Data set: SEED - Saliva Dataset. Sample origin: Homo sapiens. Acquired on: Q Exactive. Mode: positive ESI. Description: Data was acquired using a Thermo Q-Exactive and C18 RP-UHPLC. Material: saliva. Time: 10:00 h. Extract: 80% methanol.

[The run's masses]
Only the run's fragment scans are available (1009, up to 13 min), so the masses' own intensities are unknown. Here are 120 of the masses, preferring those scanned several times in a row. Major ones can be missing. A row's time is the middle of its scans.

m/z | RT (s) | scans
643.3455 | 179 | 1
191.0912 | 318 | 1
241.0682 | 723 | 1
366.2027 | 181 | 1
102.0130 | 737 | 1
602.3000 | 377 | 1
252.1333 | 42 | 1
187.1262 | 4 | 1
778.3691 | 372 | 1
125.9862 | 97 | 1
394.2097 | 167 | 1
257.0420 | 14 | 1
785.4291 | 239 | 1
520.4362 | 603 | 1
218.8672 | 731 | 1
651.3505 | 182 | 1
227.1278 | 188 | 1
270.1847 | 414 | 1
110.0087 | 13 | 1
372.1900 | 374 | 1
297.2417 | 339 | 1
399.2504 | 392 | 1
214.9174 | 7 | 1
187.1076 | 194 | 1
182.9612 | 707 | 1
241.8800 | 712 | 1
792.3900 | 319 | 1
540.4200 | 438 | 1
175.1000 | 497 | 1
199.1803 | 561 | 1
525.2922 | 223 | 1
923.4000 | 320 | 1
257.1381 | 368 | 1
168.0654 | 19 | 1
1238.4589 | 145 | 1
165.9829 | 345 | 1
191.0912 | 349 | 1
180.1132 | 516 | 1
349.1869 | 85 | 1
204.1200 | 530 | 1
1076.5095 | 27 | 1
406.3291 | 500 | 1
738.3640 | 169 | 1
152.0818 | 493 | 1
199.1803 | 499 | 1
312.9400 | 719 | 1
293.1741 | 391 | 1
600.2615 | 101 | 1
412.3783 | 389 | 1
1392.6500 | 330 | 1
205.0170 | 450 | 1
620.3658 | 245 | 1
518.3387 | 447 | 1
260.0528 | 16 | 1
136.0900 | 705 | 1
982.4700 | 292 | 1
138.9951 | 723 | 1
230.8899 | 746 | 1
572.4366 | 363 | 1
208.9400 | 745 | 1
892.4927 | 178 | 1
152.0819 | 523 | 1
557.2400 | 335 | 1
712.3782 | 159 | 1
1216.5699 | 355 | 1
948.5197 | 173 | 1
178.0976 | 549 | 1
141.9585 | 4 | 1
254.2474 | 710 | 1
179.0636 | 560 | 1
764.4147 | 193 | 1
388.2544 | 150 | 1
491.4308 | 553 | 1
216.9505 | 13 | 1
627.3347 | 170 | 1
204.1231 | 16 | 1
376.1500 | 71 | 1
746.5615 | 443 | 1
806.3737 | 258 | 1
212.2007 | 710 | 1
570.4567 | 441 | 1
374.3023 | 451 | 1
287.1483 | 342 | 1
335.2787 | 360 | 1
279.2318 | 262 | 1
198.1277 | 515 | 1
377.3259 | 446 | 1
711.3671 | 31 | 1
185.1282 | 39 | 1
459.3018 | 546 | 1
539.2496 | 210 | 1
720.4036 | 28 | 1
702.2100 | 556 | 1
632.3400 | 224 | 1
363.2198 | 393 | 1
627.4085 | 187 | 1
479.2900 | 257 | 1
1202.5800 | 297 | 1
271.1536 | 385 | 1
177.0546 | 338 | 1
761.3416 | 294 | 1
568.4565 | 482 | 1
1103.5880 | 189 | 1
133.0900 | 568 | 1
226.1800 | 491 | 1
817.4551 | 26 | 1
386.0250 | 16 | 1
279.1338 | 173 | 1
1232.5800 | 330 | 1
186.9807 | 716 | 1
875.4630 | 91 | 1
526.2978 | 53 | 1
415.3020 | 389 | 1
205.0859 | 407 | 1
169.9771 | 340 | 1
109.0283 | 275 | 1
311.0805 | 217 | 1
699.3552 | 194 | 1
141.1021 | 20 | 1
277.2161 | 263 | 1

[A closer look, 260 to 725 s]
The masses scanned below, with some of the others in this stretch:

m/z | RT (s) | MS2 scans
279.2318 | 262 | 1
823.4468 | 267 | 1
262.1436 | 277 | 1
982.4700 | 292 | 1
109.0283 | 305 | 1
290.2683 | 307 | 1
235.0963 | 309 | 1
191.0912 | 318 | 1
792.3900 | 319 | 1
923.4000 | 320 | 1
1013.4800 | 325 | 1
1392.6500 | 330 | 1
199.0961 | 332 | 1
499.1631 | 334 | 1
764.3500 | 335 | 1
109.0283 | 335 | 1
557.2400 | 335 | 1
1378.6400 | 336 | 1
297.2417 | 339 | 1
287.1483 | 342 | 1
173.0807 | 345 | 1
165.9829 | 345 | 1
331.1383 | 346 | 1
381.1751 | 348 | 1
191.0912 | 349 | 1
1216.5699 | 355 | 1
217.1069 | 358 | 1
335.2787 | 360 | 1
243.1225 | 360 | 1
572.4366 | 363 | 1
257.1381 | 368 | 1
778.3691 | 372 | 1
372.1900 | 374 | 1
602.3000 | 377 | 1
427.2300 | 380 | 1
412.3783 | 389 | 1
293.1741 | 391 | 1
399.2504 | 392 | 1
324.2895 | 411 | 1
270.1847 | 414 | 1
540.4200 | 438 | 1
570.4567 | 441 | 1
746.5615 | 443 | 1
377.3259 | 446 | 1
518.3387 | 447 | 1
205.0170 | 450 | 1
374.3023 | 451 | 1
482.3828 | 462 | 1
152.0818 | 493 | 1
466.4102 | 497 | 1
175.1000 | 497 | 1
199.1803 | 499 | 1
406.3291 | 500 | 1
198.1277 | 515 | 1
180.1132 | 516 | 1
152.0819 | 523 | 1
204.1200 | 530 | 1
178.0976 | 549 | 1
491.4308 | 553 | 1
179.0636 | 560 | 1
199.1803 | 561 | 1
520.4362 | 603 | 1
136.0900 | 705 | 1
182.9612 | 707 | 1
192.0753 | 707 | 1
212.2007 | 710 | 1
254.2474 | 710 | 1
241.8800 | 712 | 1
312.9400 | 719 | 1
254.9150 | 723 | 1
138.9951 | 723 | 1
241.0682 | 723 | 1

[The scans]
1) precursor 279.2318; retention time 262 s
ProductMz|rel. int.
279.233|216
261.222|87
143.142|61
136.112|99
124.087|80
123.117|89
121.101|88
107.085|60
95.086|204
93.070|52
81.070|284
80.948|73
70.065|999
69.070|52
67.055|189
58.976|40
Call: By mass alone: 123.117 C9H15+, 121.101 C9H13+, 107.085 C8H11+, 95.086 C7H11+, 93.070 C7H9+, 81.070 C6H9+, 70.065 C4H8N+, 69.070 C5H9+, 67.055 C5H7+. Possible markers: 70.065 (proline immonium).

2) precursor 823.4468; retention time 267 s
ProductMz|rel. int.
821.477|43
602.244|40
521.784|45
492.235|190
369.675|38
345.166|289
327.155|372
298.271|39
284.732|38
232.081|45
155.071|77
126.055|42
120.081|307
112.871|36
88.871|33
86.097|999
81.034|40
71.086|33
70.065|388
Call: By mass alone: 155.071 C8H11O3+, 120.081 C8H10N+, 86.097 C5H12N+, 70.065 C4H8N+. Possible markers: 120.081 (phenylalanine immonium), 86.097 (leucine or isoleucine immonium), 70.065 (proline immonium).

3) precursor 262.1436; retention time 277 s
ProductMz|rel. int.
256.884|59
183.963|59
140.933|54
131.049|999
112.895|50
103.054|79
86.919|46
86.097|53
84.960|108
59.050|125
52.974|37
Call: Ion formula C15H20NO3+; adduct and structure open. Estimated probability 0.92.
Fragment ions:
  m/z 59.050 C3H7O+
  m/z 86.097 C5H12N+
  m/z 103.054 C8H7+
  m/z 131.049 C9H7O+

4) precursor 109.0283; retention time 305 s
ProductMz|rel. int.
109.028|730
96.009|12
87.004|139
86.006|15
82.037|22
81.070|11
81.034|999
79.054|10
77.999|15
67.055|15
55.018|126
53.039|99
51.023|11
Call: Ion formula C6H5O2+; adduct and structure open. Estimated probability 1.00.
Fragment ions:
  m/z 53.039 C4H5+ loss of C2O2
  m/z 55.018 C3H3O+ loss of C3H2O
  m/z 81.034 C5H5O+ loss of CO
  m/z 109.028 C6H5O2+ (precursor)
Chance of each structure:
  1,4-benzoquinone, O=C1C=CC(=O)C=C1 as [M+H]+, p=0.27
  5-Hydroxymethyl-2-furancarboxaldehyde, O=Cc1ccc(CO)o1 as [M+H-H2O]+, p=0.10
  1,2-Benzoquinone, O=C1C=CC=CC1=O as [M+H]+, p=0.06
  other, p=0.57

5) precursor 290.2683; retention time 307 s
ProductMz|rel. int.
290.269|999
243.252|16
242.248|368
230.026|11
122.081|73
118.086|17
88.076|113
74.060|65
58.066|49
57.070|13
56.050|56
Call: Likely formula C16H35NO3 ([M+H]+, ion C16H36NO3+). Estimated probability 0.90. Likely class: Organonitrogen compounds.
Fragment ions:
  m/z 56.050 C3H6N+
  m/z 58.066 C3H8N+
  m/z 74.060 C3H8NO+
  m/z 88.076 C4H10NO+
  m/z 118.086 C5H12NO2+
  m/z 122.081 C4H12NO3+
  m/z 242.248 C15H32NO+ loss of CH4O2
  m/z 290.269 C16H36NO3+ (precursor)
Chance of each structure for C16H35NO3 [M+H]+:
  N,N-bis(2-hydroxyethyl)dodecan-1-amine oxide, CCCCCCCCCCCC[N+]([O-])(CCO)CCO, p=0.49
  other, p=0.51

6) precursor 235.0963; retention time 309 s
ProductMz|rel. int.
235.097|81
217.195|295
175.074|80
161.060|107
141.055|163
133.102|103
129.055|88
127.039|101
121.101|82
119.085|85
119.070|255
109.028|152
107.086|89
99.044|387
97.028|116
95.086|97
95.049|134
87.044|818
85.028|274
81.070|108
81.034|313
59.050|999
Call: Ion formula C13H15O4+; adduct and structure open. Estimated probability 0.95.
Fragment ions:
  m/z 59.050 C3H7O+
  m/z 81.034 C5H5O+
  m/z 81.070 C6H9+
  m/z 85.028 C4H5O2+
  m/z 87.044 C4H7O2+
  m/z 95.049 C6H7O+
  m/z 95.086 C7H11+
  m/z 97.028 C5H5O2+
  m/z 99.044 C5H7O2+
  m/z 107.086 C8H11+
  m/z 109.028 C6H5O2+
  m/z 119.070 C5H11O3+
  m/z 119.085 C9H11+
  m/z 121.101 C9H13+
  m/z 127.039 C6H7O3+
  m/z 129.055 C6H9O3+
  m/z 133.102 C10H13+
  m/z 141.055 C7H9O3+ loss of C6H6O
  m/z 161.060 C10H9O2+ loss of C3H6O2
  m/z 235.097 C13H15O4+ (precursor)
Chance of each structure:
  10-phenyl-3,6,9,11-tetraoxatricyclo[5.4.0.02,4]undecane, c1ccc(C2OCC3OCC4OC4C3O2)cc1 as [M+H]+, p=0.08
  2-(methoxymethyl)-6-phenoxyoxane-3,4,5-triol, COCC1OC(Oc2ccccc2)C(O)C(O)C1O as [M+H-2H2O]+, p=0.05
  6-(hydroxymethyl)-5-methoxy-2-phenoxyoxane-3,4-diol, COC1C(CO)OC(Oc2ccccc2)C(O)C1O as [M+H-2H2O]+, p=0.05
  other, p=0.82

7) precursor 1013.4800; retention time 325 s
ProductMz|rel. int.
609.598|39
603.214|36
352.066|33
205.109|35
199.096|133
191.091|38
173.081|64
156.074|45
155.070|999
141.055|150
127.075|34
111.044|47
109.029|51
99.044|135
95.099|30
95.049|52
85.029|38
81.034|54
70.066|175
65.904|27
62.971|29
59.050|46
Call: By mass alone: 155.070 C8H11O3+, 141.055 C7H9O3+, 109.029 C6H5O2+, 99.044 C5H7O2+, 95.049 C6H7O+, 81.034 C5H5O+, 70.066 C4H8N+. Possible markers: 70.066 (proline immonium).

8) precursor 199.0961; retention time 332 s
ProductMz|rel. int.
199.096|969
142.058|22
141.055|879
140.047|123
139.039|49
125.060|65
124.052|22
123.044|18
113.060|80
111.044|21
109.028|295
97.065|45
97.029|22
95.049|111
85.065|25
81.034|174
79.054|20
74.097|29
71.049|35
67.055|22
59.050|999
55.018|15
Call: Ion formula C10H15O4+; adduct and structure open. Estimated probability 0.99.
Fragment ions:
  m/z 59.050 C3H7O+
  m/z 81.034 C5H5O+
  m/z 95.049 C6H7O+
  m/z 97.065 C6H9O+
  m/z 109.028 C6H5O2+ loss of C4H10O2
  m/z 113.060 C6H9O2+ loss of C4H6O2
  m/z 125.060 C7H9O2+ loss of C3H6O2
  m/z 139.039 C7H7O3+ loss of C3H8O
  m/z 140.047 C7H8O3+•
  m/z 141.055 C7H9O3+ loss of C3H6O
  m/z 199.096 C10H15O4+ (precursor)

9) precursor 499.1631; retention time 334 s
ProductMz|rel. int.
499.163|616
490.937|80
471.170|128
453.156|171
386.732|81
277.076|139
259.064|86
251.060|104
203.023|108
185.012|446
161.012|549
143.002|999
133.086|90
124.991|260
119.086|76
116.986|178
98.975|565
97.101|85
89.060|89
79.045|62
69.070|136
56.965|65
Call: Mass differences fit CO to 471.170. By mass alone: 133.086 C6H13O3+, 119.086 C9H11+, 97.101 C7H13+, 89.060 C4H9O2+, 69.070 C5H9+.

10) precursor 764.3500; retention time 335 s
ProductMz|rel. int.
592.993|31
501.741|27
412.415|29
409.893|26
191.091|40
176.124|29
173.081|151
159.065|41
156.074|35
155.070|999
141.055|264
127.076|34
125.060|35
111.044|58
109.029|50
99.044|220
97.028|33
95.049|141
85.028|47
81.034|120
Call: Likely formula C31H54O20 ([M+NH4]+, ion C31H58NO20+). Estimated probability 0.85.
Fragment ions:
  m/z 81.034 C5H5O+
  m/z 85.028 C4H5O2+
  m/z 95.049 C6H7O+
  m/z 99.044 C5H7O2+
  m/z 109.029 C6H5O2+
  m/z 111.044 C6H7O2+
  m/z 141.055 C7H9O3+
  m/z 155.070 C8H11O3+
  m/z 159.065 C7H11O4+
  m/z 173.081 C8H13O4+

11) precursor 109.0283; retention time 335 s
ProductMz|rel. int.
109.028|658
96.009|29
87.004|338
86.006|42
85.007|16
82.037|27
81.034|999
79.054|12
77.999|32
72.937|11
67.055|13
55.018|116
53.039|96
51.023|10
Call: Ion formula C6H5O2+; adduct and structure open. Estimated probability 1.00.
Fragment ions:
  m/z 53.039 C4H5+ loss of C2O2
  m/z 55.018 C3H3O+ loss of C3H2O
  m/z 81.034 C5H5O+ loss of CO
  m/z 109.028 C6H5O2+ (precursor)
Chance of each structure:
  1,4-benzoquinone, O=C1C=CC(=O)C=C1 as [M+H]+, p=0.27
  5-Hydroxymethyl-2-furancarboxaldehyde, O=Cc1ccc(CO)o1 as [M+H-H2O]+, p=0.10
  1,2-Benzoquinone, O=C1C=CC=CC1=O as [M+H]+, p=0.06
  other, p=0.57

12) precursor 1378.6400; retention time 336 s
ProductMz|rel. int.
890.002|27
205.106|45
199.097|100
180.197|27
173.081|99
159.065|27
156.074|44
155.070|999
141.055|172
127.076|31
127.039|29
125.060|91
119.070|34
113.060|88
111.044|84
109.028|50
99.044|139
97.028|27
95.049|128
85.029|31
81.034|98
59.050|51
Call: By mass alone: 155.070 C8H11O3+, 141.055 C7H9O3+, 125.060 C7H9O2+, 113.060 C6H9O2+, 111.044 C6H7O2+, 109.028 C6H5O2+, 99.044 C5H7O2+, 95.049 C6H7O+, 81.034 C5H5O+, 59.050 C3H7O+.

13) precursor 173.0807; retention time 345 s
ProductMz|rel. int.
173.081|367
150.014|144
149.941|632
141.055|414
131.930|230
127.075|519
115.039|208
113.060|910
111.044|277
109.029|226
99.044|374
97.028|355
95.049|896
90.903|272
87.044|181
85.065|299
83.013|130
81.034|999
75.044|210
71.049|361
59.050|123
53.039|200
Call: Ion formula C8H13O4+; adduct and structure open. Estimated probability 1.00.
Fragment ions:
  m/z 53.039 C4H5+
  m/z 59.050 C3H7O+
  m/z 71.049 C4H7O+
  m/z 75.044 C3H7O2+ loss of C5H6O2
  m/z 81.034 C5H5O+ loss of C3H8O3
  m/z 83.013 C4H3O2+ loss of C4H10O2
  m/z 85.065 C5H9O+ loss of C3H4O3
  m/z 87.044 C4H7O2+ loss of C4H6O2
  m/z 95.049 C6H7O+ loss of C2H6O3
  m/z 97.028 C5H5O2+ loss of C3H8O2
  m/z 99.044 C5H7O2+ loss of C3H6O2
  m/z 109.029 C6H5O2+
  m/z 111.044 C6H7O2+ loss of C2H6O2
  m/z 113.060 C6H9O2+ loss of C2H4O2
  m/z 115.039 C5H7O3+ loss of C3H6O
  m/z 127.075 C7H11O2+ loss of CH2O2
  m/z 141.055 C7H9O3+ loss of CH4O
  m/z 173.081 C8H13O4+ (precursor)

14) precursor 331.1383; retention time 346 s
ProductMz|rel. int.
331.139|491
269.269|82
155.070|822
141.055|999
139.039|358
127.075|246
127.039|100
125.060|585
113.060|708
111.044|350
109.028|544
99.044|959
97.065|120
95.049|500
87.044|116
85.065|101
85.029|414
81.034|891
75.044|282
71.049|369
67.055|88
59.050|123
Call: Tentative composition C15H23O8+. Estimated probability 0.59.
Fragment ions:
  m/z 59.050 C3H7O+
  m/z 67.055 C5H7+
  m/z 71.049 C4H7O+
  m/z 75.044 C3H7O2+
  m/z 81.034 C5H5O+
  m/z 85.029 C4H5O2+
  m/z 85.065 C5H9O+
  m/z 87.044 C4H7O2+
  m/z 95.049 C6H7O+
  m/z 97.065 C6H9O+
  m/z 99.044 C5H7O2+
  m/z 109.028 C6H5O2+
  m/z 111.044 C6H7O2+
  m/z 113.060 C6H9O2+
  m/z 125.060 C7H9O2+
  m/z 127.039 C6H7O3+
  m/z 127.075 C7H11O2+
  m/z 139.039 C7H7O3+
  m/z 141.055 C7H9O3+
  m/z 155.070 C8H11O3+
  m/z 331.139 C15H23O8+ (precursor)

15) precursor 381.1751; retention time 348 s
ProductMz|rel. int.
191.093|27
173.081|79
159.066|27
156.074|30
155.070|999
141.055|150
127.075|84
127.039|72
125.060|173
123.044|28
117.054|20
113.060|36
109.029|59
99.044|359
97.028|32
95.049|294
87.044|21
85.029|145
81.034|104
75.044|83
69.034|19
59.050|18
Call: Ion formula C16H29O10+; adduct and structure open. Estimated probability 0.98.
Fragment ions:
  m/z 75.044 C3H7O2+
  m/z 81.034 C5H5O+
  m/z 85.029 C4H5O2+
  m/z 95.049 C6H7O+
  m/z 99.044 C5H7O2+
  m/z 109.029 C6H5O2+
  m/z 125.060 C7H9O2+
  m/z 127.039 C6H7O3+
  m/z 127.075 C7H11O2+
  m/z 141.055 C7H9O3+
  m/z 155.070 C8H11O3+
  m/z 173.081 C8H13O4+

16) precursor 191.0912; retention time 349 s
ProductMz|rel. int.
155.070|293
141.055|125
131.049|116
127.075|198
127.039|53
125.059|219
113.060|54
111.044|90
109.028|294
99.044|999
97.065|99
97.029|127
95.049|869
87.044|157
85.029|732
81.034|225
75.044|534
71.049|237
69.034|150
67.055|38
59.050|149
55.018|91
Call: Ion formula C8H15O5+; adduct and structure open. Estimated probability 1.00.
Fragment ions:
  m/z 55.018 C3H3O+
  m/z 59.050 C3H7O+
  m/z 69.034 C4H5O+
  m/z 71.049 C4H7O+
  m/z 75.044 C3H7O2+
  m/z 81.034 C5H5O+
  m/z 85.029 C4H5O2+
  m/z 87.044 C4H7O2+
  m/z 95.049 C6H7O+
  m/z 97.029 C5H5O2+
  m/z 97.065 C6H9O+ loss of C2H6O4
  m/z 99.044 C5H7O2+ loss of C3H8O3
  m/z 109.028 C6H5O2+
  m/z 111.044 C6H7O2+
  m/z 113.060 C6H9O2+ loss of C2H6O3
  m/z 125.059 C7H9O2+
  m/z 127.039 C6H7O3+
  m/z 127.075 C7H11O2+ loss of CH2O2 + H2O
  m/z 141.055 C7H9O3+
  m/z 155.070 C8H11O3+ loss of 2 H2O
Chance of each structure:
  2,3-dimethoxy-6,8-dioxabicyclo[3.2.1]octan-4-ol, COC1C2COC(O2)C(O)C1OC as [M+H]+, p=0.10
  COCC1OC(O)C(OC)C(O)C1O as [M+H-H2O]+, p=0.09
  other, p=0.81

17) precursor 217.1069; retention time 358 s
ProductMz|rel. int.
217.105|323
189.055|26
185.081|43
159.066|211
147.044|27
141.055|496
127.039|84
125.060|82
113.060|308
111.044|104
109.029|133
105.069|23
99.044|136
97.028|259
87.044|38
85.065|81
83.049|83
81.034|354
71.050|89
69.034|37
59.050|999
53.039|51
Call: Ion formula C10H17O5+; adduct and structure open. Estimated probability 0.93.
Fragment ions:
  m/z 53.039 C4H5+
  m/z 59.050 C3H7O+
  m/z 71.050 C4H7O+
  m/z 81.034 C5H5O+
  m/z 83.049 C5H7O+
  m/z 85.065 C5H9O+
  m/z 97.028 C5H5O2+
  m/z 99.044 C5H7O2+
  m/z 109.029 C6H5O2+
  m/z 111.044 C6H7O2+
  m/z 113.060 C6H9O2+
  m/z 125.060 C7H9O2+ loss of C3H8O3
  m/z 127.039 C6H7O3+ loss of C4H10O2
  m/z 141.055 C7H9O3+ loss of C3H8O2
  m/z 159.066 C7H11O4+ loss of C3H6O
  m/z 185.081 C9H13O4+ loss of CH4O
  m/z 217.105 C10H17O5+ (precursor)

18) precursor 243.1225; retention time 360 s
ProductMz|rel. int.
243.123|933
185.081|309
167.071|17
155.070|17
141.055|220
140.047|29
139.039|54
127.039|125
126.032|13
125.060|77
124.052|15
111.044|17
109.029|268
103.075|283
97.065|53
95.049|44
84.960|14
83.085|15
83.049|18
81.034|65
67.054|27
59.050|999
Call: Ion formula C12H19O5+; adduct and structure open. Estimated probability 0.99.
Fragment ions:
  m/z 59.050 C3H7O+
  m/z 81.034 C5H5O+
  m/z 95.049 C6H7O+
  m/z 97.065 C6H9O+
  m/z 103.075 C5H11O2+
  m/z 109.029 C6H5O2+
  m/z 125.060 C7H9O2+
  m/z 127.039 C6H7O3+
  m/z 139.039 C7H7O3+
  m/z 141.055 C7H9O3+
  m/z 185.081 C9H13O4+ loss of C3H6O
  m/z 243.123 C12H19O5+ (precursor)

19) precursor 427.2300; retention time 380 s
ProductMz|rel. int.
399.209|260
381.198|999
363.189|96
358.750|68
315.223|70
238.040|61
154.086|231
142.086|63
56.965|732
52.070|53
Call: By mass alone: 154.086 C8H12NO2+, 142.086 C7H12NO2+.

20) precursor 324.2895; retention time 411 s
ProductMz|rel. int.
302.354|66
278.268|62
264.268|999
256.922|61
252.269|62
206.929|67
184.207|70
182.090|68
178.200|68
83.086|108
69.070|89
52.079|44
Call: Probably Cer 20:1;O2, C20H39NO3, as [M+H-H2O]+. Estimated probability 0.77.
Fragment ions:
  m/z 69.070 C5H9+
  m/z 83.086 C6H11+
  m/z 252.269 C17H34N+ loss of C3H4O2
  m/z 264.268 C18H34N+ loss of C2H4O2

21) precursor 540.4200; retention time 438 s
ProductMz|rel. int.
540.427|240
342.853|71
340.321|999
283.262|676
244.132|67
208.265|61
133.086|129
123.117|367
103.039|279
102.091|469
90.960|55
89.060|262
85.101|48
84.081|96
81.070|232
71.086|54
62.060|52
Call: By mass alone: 133.086 C6H13O3+, 123.117 C9H15+, 103.039 C4H7O3+, 102.091 C5H12NO+, 89.060 C4H9O2+, 84.081 C5H10N+, 81.070 C6H9+, 71.086 C5H11+, 62.060 C2H8NO+. Possible markers: 89.060 (polyethylene glycol unit).

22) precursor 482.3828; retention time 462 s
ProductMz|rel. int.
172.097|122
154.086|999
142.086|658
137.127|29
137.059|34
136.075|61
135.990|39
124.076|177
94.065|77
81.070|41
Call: Tentative formulas, best first: C28H52NO5+, score 0.87. Assuming C28H52NO5+: assigned product ions: 172.097 C8H14NO3+, 154.086 C8H12NO2+, 142.086 C7H12NO2+, 136.075 C8H10NO+, 124.076 C7H10NO+, 94.065 C6H8N+, 81.070 C6H9+.

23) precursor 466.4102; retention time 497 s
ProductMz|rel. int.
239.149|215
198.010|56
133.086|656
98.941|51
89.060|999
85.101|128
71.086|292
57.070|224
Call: Tentatively CCCCCCCCCCCCCCCOCCOCCOCCOCCOCCO or a related isomer (C25H52O6, [M+NH4]+). Estimated probability 0.57. Likely class: Organooxygen compounds.
Fragment ions:
  m/z 57.070 C4H9+
  m/z 71.086 C5H11+
  m/z 85.101 C6H13+
  m/z 239.149 C10H23O6+

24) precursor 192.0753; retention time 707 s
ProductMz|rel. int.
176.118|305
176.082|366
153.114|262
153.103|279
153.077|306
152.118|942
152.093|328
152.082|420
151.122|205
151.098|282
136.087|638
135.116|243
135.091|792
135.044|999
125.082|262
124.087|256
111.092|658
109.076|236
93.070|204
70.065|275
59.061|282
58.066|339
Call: By mass alone: 152.082 C7H10N3O+, 136.087 C7H10N3+, 124.087 C6H10N3+, 111.092 C6H11N2+, 109.076 C6H9N2+, 93.070 C7H9+, 70.065 C4H8N+, 59.061 C2H7N2+, 58.066 C3H8N+. Possible markers: 70.065 (proline immonium).

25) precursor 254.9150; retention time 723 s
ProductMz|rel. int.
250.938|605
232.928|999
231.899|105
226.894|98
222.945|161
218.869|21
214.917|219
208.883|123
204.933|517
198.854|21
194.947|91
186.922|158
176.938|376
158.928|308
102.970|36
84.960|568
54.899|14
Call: Reads as inorganic or metal-containing ion. Estimated probability 0.80.

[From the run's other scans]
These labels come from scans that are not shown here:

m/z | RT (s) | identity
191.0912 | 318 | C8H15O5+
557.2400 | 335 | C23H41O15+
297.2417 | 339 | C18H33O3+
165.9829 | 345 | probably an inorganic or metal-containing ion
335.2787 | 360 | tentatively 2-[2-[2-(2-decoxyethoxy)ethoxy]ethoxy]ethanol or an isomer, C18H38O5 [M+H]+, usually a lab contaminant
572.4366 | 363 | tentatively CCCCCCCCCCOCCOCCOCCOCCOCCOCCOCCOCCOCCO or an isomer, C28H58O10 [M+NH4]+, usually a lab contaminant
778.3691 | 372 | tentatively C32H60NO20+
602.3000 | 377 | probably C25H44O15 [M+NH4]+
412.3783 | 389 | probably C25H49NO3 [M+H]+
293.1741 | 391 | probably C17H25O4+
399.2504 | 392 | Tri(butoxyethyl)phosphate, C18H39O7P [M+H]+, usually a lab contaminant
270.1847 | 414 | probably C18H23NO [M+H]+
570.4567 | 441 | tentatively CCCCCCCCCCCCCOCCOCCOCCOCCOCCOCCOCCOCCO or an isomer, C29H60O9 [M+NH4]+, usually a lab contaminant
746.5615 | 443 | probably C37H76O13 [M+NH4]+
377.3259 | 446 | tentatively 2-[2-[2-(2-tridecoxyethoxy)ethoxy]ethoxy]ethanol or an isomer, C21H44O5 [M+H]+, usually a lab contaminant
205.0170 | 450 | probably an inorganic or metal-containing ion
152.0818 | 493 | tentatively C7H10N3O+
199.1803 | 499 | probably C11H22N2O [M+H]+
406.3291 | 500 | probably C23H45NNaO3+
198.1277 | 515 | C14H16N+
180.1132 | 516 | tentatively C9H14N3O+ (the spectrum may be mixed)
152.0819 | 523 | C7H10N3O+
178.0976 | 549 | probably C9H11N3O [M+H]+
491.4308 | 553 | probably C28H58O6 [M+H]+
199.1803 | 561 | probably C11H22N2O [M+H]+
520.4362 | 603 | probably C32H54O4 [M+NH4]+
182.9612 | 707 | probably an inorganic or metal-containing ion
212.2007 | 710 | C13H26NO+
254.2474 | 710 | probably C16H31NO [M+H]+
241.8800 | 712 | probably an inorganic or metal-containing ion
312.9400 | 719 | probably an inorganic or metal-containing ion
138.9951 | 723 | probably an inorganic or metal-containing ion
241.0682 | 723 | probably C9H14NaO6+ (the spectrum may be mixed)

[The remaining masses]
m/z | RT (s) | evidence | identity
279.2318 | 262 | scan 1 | unknown
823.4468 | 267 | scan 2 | unknown
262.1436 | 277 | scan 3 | C15H20NO3+
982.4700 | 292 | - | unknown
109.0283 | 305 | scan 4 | C6H5O2+
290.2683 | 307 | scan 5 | probably C16H35NO3 [M+H]+
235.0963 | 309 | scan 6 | C13H15O4+
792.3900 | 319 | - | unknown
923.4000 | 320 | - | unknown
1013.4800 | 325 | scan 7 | unknown
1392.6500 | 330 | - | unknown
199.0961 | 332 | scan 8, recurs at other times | C10H15O4+ (perhaps background, or a peak's tail)
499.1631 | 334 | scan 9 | unknown
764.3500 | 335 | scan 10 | probably C31H54O20 [M+NH4]+
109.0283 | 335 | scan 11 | C6H5O2+
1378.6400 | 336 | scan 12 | unknown
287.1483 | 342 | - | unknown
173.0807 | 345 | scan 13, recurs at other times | C8H13O4+ (perhaps background, or a peak's tail)
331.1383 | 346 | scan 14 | tentatively C15H23O8+
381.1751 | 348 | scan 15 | C16H29O10+
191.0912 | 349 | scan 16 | C8H15O5+
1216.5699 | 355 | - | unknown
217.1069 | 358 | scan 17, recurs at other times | C10H17O5+ (perhaps background, or a peak's tail)
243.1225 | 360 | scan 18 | C12H19O5+
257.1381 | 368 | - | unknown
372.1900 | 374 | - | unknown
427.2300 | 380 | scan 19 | unknown
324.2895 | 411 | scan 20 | likely Cer 20:1;O2, C20H39NO3 [M+H-H2O]+
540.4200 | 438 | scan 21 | unknown
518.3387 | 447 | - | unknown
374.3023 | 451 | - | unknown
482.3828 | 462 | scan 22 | unknown
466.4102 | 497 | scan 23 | tentatively CCCCCCCCCCCCCCCOCCOCCOCCOCCOCCO or an isomer, C25H52O6 [M+NH4]+, usually a lab contaminant
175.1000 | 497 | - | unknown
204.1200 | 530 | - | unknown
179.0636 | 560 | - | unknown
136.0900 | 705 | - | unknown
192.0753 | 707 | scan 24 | unknown
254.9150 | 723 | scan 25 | probably an inorganic or metal-containing ion